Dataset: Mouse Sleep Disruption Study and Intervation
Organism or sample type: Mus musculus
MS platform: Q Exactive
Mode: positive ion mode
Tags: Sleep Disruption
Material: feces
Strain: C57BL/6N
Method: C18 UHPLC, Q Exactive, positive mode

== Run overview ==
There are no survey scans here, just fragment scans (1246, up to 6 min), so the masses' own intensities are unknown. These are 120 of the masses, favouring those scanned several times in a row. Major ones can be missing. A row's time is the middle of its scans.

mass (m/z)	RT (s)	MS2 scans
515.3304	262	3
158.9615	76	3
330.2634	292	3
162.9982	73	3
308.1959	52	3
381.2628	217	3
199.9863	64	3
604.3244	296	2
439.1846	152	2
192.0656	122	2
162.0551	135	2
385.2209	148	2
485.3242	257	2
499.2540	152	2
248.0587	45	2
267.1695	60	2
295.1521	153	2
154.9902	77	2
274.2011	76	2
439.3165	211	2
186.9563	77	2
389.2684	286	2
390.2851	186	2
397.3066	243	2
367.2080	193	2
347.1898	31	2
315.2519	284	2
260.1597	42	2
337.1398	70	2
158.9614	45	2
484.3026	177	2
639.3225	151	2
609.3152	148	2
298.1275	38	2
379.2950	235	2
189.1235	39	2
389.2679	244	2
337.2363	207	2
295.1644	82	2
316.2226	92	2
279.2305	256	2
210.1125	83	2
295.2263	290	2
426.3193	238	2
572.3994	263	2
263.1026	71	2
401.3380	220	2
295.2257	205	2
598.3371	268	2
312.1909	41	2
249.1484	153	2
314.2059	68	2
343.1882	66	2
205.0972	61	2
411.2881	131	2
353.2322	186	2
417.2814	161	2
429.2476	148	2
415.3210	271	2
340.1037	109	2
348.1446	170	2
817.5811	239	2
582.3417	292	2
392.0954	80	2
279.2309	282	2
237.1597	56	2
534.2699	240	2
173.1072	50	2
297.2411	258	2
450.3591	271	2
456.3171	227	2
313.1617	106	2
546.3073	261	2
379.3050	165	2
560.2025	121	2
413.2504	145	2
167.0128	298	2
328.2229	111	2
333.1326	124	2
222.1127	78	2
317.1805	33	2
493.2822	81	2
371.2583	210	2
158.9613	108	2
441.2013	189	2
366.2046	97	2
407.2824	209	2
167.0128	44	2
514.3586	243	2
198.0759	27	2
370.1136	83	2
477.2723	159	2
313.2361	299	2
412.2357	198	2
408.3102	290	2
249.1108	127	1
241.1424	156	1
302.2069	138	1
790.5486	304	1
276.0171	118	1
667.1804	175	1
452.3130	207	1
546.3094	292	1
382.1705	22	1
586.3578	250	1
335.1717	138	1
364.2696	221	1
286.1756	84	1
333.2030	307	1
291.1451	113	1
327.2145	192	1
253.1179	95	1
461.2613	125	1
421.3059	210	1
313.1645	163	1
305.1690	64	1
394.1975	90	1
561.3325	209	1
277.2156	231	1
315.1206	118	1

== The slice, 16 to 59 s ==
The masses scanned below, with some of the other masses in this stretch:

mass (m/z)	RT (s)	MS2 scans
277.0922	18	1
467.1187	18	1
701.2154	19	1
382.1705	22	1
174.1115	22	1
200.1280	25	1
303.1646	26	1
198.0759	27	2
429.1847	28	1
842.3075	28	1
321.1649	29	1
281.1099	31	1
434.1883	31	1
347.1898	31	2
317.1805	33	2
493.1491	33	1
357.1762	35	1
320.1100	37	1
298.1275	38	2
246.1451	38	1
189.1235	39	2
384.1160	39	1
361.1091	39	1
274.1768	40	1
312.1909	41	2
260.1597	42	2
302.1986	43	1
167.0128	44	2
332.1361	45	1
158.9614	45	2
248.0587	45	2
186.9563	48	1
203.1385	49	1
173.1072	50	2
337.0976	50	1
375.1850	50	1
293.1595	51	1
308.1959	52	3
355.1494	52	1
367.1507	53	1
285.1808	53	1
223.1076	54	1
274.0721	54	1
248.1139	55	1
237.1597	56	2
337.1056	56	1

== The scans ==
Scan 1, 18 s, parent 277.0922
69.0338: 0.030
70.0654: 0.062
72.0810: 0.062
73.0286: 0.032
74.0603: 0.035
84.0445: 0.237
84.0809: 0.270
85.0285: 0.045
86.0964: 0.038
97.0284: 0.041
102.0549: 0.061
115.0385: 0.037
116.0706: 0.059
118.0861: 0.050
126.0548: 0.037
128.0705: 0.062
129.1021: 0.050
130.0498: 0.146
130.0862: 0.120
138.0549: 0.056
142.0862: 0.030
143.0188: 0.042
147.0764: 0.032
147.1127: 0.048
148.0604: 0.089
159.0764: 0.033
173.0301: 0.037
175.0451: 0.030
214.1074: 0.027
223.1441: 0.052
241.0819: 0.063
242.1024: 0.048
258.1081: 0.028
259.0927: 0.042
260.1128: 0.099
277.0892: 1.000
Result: Mass differences fit C6H10O5 to 115.0385, C6H12O6 to 97.0284. Small ions: 130.0498 C5H8NO3+, 118.0861 C5H12NO2+, 116.0706 C5H10NO2+, 115.0385 C5H7O3+, 102.0549 C4H8NO2+, 86.0964 C5H12N+, 85.0285 C4H5O2+, 84.0809 C5H10N+, 84.0445 C4H6NO+, 74.0603 C3H8NO+, 73.0286 C3H5O2+, 72.0810 C4H10N+, 70.0654 C4H8N+. Formula candidates: C12H13N4O4+ 0.15.

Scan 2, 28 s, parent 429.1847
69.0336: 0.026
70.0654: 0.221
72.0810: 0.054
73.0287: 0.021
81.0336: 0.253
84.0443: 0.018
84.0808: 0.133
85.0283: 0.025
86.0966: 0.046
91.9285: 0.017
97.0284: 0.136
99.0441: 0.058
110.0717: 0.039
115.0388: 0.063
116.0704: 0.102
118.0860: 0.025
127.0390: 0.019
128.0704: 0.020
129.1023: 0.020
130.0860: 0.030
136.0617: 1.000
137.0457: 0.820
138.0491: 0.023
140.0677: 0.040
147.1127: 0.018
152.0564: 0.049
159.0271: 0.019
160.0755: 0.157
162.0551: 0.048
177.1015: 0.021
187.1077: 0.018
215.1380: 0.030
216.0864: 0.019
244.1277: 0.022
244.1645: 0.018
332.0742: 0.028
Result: Tentative composition C19H29N2O9+. Another ion of the same compound would help confirm this.

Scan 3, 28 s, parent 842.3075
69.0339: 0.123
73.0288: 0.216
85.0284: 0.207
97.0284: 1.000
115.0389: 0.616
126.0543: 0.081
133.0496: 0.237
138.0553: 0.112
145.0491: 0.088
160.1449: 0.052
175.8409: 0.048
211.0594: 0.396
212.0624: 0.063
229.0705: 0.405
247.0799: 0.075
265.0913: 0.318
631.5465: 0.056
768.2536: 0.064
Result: Small ions: 160.1449 C7H18N3O+, 115.0389 C5H7O3+, 85.0284 C4H5O2+, 73.0288 C3H5O2+.

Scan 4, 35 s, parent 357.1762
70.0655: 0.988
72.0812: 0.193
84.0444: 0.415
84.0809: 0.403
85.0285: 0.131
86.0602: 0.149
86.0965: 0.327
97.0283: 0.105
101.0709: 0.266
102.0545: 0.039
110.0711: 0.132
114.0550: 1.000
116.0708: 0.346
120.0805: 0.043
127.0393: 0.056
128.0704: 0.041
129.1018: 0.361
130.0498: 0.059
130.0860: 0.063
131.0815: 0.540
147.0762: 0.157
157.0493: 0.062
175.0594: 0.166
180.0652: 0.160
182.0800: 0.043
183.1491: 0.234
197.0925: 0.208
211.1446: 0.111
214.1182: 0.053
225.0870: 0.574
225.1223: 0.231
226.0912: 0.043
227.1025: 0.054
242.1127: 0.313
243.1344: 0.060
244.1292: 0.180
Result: Tentative composition C15H25N4O6+. Another ion of the same compound would help confirm this. Confidence 0.65.
Peaks:
- 70.0655 C4H8N+
- 72.0812 C4H10N+
- 84.0444 C4H6NO+
- 84.0809 C5H10N+
- 85.0285 C4H5O2+
- 86.0602 C4H8NO+
- 86.0965 C5H12N+
- 97.0283 C5H5O2+
- 101.0709 C4H9N2O+
- 110.0711 C5H8N3+
- 114.0550 C5H8NO2+
- 116.0708 C5H10NO2+
- 120.0805 C8H10N+
- 127.0393 C6H7O3+
- 128.0704 C6H10NO2+
- 129.1018 C6H13N2O+
- 130.0498 C5H8NO3+
- 130.0860 C6H12NO2+
- 131.0815 C5H11N2O2+
- 147.0762 C5H11N2O3+
- 157.0493 C7H9O4+
- 175.0594 C7H11O5+
- 180.0652 C9H10NO3+
- 183.1491 C10H19N2O+
- 197.0925 C9H13N2O3+
- 211.1446 C11H19N2O2+
- 214.1182 C9H16N3O3+
- 225.0870 C10H13N2O4+
- 225.1223 C11H17N2O3+
- 227.1025 C10H15N2O4+
- 242.1127 C10H16N3O4+
- 243.1344 C11H19N2O4+
- 244.1292 C10H18N3O4+

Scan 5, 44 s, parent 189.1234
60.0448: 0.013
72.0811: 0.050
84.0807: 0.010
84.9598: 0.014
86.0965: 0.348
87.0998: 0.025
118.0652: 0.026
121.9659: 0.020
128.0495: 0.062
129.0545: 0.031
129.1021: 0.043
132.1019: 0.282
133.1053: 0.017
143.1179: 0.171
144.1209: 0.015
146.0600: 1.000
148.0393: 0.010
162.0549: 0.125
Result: Ion C8H17N2O3+, likely [M+H]+ of C8H16N2O3; structure open. Much of the strong signal is not assigned to this ion.

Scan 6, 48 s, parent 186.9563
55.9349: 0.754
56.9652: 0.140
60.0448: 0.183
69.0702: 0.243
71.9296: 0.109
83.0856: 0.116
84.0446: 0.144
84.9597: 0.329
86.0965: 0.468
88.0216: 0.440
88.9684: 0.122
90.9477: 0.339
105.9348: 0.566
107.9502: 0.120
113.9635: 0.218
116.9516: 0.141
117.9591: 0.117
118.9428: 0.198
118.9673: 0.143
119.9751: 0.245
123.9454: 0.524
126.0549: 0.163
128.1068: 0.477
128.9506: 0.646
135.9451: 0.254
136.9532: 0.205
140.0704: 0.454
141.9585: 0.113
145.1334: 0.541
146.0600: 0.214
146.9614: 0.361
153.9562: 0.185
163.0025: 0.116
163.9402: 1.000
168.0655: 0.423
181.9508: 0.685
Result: Likely inorganic or metal-containing ion. Confidence 0.80.

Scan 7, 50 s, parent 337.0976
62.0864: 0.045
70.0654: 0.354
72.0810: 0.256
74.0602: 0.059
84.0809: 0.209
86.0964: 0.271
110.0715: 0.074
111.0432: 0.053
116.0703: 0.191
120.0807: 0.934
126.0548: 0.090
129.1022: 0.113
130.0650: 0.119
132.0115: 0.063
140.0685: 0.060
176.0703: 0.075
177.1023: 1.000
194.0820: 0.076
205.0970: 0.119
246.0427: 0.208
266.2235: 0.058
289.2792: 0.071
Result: Small ions: 130.0650 C9H8N+, 120.0807 C8H10N+, 116.0703 C5H10NO2+, 86.0964 C5H12N+, 84.0809 C5H10N+, 74.0602 C3H8NO+, 72.0810 C4H10N+, 70.0654 C4H8N+.

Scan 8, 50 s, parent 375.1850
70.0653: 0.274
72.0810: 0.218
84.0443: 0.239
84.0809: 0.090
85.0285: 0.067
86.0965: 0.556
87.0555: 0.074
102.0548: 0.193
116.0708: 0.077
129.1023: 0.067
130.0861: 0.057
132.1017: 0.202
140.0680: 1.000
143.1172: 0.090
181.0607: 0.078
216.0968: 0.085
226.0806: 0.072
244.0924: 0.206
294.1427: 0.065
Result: Ion C15H27N4O7+, likely [M+H]+ of C15H26N4O7; structure open. A better scan would help confirm this. Confidence 0.88.
Peaks:
- 70.0653 C4H8N+
- 72.0810 C4H10N+
- 84.0443 C4H6NO+
- 84.0809 C5H10N+
- 85.0285 C4H5O2+
- 86.0965 C5H12N+
- 87.0555 C3H7N2O+
- 102.0548 C4H8NO2+
- 116.0708 C5H10NO2+
- 129.1023 C6H13N2O+
- 130.0861 C6H12NO2+
- 132.1017 C6H14NO2+
- 143.1172 C7H15N2O+
- 181.0607 C8H9N2O3+
- 216.0968 C8H14N3O4+
- 226.0806 C9H12N3O4+
- 244.0924 C9H14N3O5+

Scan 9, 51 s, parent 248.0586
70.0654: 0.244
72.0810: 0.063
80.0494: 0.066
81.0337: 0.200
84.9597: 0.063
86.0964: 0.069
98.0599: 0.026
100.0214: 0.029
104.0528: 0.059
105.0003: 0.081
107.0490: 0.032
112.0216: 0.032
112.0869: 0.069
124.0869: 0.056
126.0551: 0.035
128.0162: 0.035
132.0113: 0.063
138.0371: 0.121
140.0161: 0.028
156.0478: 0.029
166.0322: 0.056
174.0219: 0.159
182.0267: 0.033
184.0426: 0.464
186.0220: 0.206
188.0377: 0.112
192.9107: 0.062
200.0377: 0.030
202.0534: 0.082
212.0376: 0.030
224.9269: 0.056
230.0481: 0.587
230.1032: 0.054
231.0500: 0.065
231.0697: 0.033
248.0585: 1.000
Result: Ion C9H14NO5S+, likely [M+H]+ of C9H13NO5S; structure open. Confidence 0.75.
Peaks:
- 70.0654 C4H8N+
- 72.0810 C4H10N+
- 80.0494 C5H6N+
- 81.0337 C5H5O+
- 86.0964 C5H12N+
- 98.0599 C5H8NO+
- 100.0214 C4H6NS+
- 104.0528 C4H10NS+
- 105.0003 C3H5O2S+
- 107.0490 C7H7O+
- 112.0216 C5H6NS+
- 126.0551 C6H8NO2+
- 128.0162 C5H6NOS+
- 132.0113 C4H6NO2S+
- 138.0371 C7H8NS+
- 140.0161 C6H6NOS+
- 156.0478 C7H10NOS+ loss of C2H4O4
- 166.0322 C8H8NOS+
- 174.0219 C6H8NO3S+ loss of C3H6O2
- 182.0267 C8H8NO2S+
- 184.0426 C8H10NO2S+ loss of CH2O2 + H2O
- 186.0220 C7H8NO3S+ loss of C2H6O2
- 188.0377 C7H10NO3S+ loss of C2H4O2
- 200.0377 C8H10NO3S+ loss of CH4O2
- 202.0534 C8H12NO3S+ loss of CH2O2
- 212.0376 C9H10NO3S+ loss of 2 H2O
- 230.0481 C9H12NO4S+ loss of H2O
- 248.0585 precursor

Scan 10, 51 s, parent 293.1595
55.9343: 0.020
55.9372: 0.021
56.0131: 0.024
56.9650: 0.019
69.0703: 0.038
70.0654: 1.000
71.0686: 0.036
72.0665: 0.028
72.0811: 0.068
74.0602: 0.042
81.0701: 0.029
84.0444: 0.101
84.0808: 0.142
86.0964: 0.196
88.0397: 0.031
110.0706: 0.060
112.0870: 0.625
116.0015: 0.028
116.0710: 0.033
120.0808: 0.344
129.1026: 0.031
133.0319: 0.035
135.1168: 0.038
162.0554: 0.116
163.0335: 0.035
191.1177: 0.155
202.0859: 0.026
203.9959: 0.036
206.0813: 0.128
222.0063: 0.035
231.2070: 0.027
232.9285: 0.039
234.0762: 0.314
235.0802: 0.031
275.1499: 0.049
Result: Formula candidates: C14H21N4O3+ 0.68. The first would be C14H20N4O3 as [M+H]+. Under C14H21N4O3+: assigned ions: 275.1499 C14H19N4O2+, 206.0813 C11H12NO3+, 191.1177 C11H15N2O+, 162.0554 C9H8NO2+, 120.0808 C8H10N+, 112.0870 C5H10N3+, 110.0706 C5H8N3+, 86.0964 C5H12N+, 84.0808 C5H10N+, 84.0444 C4H6NO+, 74.0602 C3H8NO+, 72.0811 C4H10N+, 70.0654 C4H8N+.

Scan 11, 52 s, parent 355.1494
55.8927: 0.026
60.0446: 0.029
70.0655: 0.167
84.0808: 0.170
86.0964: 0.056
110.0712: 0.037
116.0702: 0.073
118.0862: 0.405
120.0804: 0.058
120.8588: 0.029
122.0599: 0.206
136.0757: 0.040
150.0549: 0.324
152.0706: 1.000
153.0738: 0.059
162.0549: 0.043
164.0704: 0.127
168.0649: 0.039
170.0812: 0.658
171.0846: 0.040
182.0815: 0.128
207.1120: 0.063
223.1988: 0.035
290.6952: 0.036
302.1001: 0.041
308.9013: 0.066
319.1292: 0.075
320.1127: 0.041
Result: Tentative composition C16H23N2O7+. Confidence 0.76.
Peaks:
- 70.0655 C4H8N+
- 84.0808 C5H10N+
- 86.0964 C5H12N+
- 116.0702 C5H10NO2+
- 118.0862 C5H12NO2+
- 120.0804 C8H10N+
- 122.0599 C7H8NO+
- 136.0757 C8H10NO+
- 150.0549 C8H8NO2+
- 152.0706 C8H10NO2+
- 162.0549 C9H8NO2+
- 164.0704 C9H10NO2+
- 170.0812 C8H12NO3+
- 182.0815 C9H12NO3+
- 207.1120 C11H15N2O2+
- 302.1001 C16H16NO5+ loss of 2 H2O + NH3
- 319.1292 C16H19N2O5+ loss of 2 H2O
- 320.1127 C16H18NO6+ loss of H2O + NH3

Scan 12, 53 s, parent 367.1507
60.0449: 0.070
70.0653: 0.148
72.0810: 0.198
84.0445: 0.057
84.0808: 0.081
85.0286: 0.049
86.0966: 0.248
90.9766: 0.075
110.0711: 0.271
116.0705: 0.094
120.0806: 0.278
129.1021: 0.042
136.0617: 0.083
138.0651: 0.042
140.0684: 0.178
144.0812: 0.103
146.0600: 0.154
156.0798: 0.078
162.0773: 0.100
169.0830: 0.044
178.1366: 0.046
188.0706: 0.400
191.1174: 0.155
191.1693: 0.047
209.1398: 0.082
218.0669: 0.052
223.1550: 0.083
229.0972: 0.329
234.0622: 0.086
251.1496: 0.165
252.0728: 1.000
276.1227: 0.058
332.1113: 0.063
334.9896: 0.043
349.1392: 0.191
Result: [M+H]+ of C17H22N2O7; a weak lead is 1-beta-D-Glucopyranosyl-L-tryptophan, NC(Cc1cn(C2OC(CO)C(O)C(O)C2O)c2ccccc12)C(=O)O or something close to it. Confidence 0.69.
Peaks:
- 60.0449 C2H6NO+
- 70.0653 C4H8N+
- 72.0810 C4H10N+
- 84.0445 C4H6NO+
- 84.0808 C5H10N+
- 85.0286 C4H5O2+
- 86.0966 C5H12N+
- 116.0705 C5H10NO2+
- 120.0806 C8H10N+
- 129.1021 C6H13N2O+
- 144.0812 C10H10N+
- 146.0600 C9H8NO+
- 156.0798 C11H10N+
- 162.0773 C6H12NO4+
- 169.0830 C4H13N2O5+
- 188.0706 C11H10NO2+
- 191.1174 C11H15N2O+
- 218.0669 C8H12NO6+
- 229.0972 C13H13N2O2+
- 234.0622 C8H12NO7+
- 252.0728 C11H12N2O5+•
- 276.1227 C15H18NO4+ loss of C2H5NO3
- 332.1113 C17H18NO6+ loss of H2O + NH3
- 349.1392 C17H21N2O6+ loss of H2O
Candidates for C17H22N2O7 [M+H]+, with the chance of each:
- 1-beta-D-Glucopyranosyl-L-tryptophan, NC(Cc1cn(C2OC(CO)C(O)C(O)C2O)c2ccccc12)C(=O)O, p=16%
- Tryptophan 2-C-mannoside, NC(Cc1c(C2OC(CO)C(O)C(O)C2O)[nH]c2ccccc12)C(=O)O, p=11%
- other, p=73%

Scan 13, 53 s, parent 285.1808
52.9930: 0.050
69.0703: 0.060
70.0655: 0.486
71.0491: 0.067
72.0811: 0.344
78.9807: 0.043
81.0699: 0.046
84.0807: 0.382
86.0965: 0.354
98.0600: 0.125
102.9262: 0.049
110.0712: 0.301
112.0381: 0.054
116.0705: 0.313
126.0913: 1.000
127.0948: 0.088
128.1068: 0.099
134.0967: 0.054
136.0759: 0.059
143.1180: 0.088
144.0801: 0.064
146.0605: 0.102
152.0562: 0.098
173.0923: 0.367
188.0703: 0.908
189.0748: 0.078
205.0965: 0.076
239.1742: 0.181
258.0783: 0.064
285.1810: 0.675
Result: Ion C14H25N2O4+, likely [M+H]+ of C14H24N2O4; structure open. Confidence 0.90.
Peaks:
- 69.0703 C5H9+
- 70.0655 C4H8N+
- 71.0491 C4H7O+
- 72.0811 C4H10N+
- 81.0699 C6H9+
- 84.0807 C5H10N+
- 86.0965 C5H12N+
- 98.0600 C5H8NO+
- 112.0381 C5H6NO2+
- 116.0705 C5H10NO2+
- 126.0913 C7H12NO+
- 128.1068 C7H14NO+
- 134.0967 C9H12N+
- 136.0759 C8H10NO+
- 143.1180 C7H15N2O+
- 144.0801 C10H10N+
- 146.0605 C9H8NO+
- 173.0923 C7H13N2O3+
- 205.0965 C11H13N2O2+
- 239.1742 C13H23N2O2+ loss of CH2O2
- 285.1810 precursor

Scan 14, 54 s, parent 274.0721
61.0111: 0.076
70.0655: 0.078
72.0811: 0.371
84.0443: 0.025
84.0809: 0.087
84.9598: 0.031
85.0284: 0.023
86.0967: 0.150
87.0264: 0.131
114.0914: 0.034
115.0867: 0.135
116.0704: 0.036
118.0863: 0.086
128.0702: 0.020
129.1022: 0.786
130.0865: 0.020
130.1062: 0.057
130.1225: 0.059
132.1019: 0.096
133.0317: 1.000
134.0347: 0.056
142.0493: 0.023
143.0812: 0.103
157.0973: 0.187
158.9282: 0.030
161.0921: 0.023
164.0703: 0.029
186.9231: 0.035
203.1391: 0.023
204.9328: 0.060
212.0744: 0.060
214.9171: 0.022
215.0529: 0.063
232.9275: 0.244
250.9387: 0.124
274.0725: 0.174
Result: Tentative composition C11H16NO5S+. A better scan would help confirm this. Confidence 0.66.
Peaks:
- 61.0111 C2H5S+
- 70.0655 C4H8N+
- 72.0811 C4H10N+
- 84.0809 C5H10N+
- 86.0967 C5H12N+
- 87.0264 C4H7S+
- 118.0863 C5H12NO2+
- 133.0317 C5H9O2S+
- 212.0744 C10H14NO2S+ loss of CH2O3
- 274.0725 precursor
Candidates for C11H15NO5S [M+H]+, with the chance of each:
- O=C(CCc1cccc(O)c1)NCCS(=O)(=O)O (in silico), p=12%
- other, p=88%

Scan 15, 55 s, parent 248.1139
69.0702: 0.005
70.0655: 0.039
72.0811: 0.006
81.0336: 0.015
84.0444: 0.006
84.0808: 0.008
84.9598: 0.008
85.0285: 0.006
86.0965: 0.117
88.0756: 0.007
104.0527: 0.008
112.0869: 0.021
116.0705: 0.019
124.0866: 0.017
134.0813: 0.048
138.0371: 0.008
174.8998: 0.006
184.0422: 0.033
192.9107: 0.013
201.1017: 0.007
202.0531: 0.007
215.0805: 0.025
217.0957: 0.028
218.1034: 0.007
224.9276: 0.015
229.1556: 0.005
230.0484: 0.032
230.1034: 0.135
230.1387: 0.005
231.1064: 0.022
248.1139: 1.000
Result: Tentative composition C11H14N5O2+. A better scan would help confirm this. Confidence 0.73.
Peaks:
- 70.0655 C4H8N+
- 72.0811 C4H10N+
- 81.0336 C5H5O+
- 84.0444 C4H6NO+
- 84.0808 C5H10N+
- 85.0285 C4H5O2+
- 88.0756 C4H10NO+
- 112.0869 C5H10N3+
- 116.0705 C5H10NO2+
- 124.0866 C6H10N3+
- 215.0805 C10H9N5O+•
- 217.0957 C10H11N5O+•
- 218.1034 C10H12N5O+ loss of CH2O
- 230.1034 C11H12N5O+ loss of H2O
- 248.1139 precursor

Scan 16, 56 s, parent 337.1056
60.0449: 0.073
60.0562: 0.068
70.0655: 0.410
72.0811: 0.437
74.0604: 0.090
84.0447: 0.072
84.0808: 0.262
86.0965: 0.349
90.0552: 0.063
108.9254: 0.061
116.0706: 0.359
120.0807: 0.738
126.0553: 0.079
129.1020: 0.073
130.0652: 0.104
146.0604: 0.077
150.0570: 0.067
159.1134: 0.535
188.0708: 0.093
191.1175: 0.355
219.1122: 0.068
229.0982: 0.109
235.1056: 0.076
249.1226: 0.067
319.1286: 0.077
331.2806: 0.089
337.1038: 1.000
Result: Small ions: 130.0652 C9H8N+, 120.0807 C8H10N+, 116.0706 C5H10NO2+, 90.0552 C3H8NO2+, 86.0965 C5H12N+, 84.0808 C5H10N+, 84.0447 C4H6NO+, 74.0604 C3H8NO+, 72.0811 C4H10N+, 70.0655 C4H8N+, 60.0449 C2H6NO+. Formula candidates: C12H21N2O7S+ 0.28.

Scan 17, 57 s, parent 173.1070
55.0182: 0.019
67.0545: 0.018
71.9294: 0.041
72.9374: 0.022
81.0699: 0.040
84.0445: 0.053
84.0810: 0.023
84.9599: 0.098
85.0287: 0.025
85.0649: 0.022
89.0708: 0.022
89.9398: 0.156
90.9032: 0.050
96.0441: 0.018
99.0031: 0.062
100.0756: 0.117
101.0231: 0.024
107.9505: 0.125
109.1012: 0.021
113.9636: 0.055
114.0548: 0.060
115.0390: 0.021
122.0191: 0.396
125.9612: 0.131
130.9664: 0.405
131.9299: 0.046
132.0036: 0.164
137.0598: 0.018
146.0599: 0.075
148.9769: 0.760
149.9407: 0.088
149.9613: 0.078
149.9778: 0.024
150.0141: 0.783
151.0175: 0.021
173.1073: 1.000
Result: Tentative composition C11H13N2+. The call may need more than this one scan. Much of the strong signal is not assigned to this ion.

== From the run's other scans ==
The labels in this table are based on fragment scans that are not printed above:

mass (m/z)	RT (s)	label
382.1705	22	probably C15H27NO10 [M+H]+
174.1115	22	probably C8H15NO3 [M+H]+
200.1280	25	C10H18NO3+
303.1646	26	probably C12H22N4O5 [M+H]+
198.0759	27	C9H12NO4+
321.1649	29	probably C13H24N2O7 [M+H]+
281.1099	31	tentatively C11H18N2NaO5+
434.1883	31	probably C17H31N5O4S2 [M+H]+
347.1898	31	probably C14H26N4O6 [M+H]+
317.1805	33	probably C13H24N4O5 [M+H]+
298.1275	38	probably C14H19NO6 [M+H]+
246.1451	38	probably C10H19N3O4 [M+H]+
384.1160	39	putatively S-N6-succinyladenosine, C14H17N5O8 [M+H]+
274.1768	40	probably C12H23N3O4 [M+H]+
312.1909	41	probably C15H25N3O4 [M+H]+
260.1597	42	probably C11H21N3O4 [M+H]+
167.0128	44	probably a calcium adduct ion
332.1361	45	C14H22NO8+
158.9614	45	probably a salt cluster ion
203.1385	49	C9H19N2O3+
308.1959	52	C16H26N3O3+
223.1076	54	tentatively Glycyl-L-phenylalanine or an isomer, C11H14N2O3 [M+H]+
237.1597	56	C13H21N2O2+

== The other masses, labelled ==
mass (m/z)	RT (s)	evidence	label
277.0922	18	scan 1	unknown
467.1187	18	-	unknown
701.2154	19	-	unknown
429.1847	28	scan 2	tentatively C19H29N2O9+
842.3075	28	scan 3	unknown
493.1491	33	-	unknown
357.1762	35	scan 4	tentatively C15H25N4O6+
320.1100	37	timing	probably [M+Na]+ of the molecule that gives 298.1275 (C14H19NO6)
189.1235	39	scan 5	probably C8H16N2O3 [M+H]+ (the spectrum may be mixed)
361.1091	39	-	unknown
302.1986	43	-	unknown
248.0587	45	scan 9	probably C9H13NO5S [M+H]+
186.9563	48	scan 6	probably an inorganic or metal-containing ion
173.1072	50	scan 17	tentatively C11H13N2+ (the spectrum may be mixed)
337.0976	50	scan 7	unknown
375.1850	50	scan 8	probably C15H26N4O7 [M+H]+
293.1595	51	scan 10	unknown
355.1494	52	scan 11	tentatively C16H23N2O7+
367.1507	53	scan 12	tentatively 1-beta-D-Glucopyranosyl-L-tryptophan or an isomer, C17H22N2O7 [M+H]+
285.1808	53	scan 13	probably C14H24N2O4 [M+H]+
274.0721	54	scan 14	tentatively C11H16NO5S+
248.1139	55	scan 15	tentatively C11H14N5O2+
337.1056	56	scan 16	unknown

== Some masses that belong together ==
- At 38 s, 2 masses probably come from one molecule, C14H19NO6: 298.1275 [M+H]+ and 320.1100 [M+Na]+.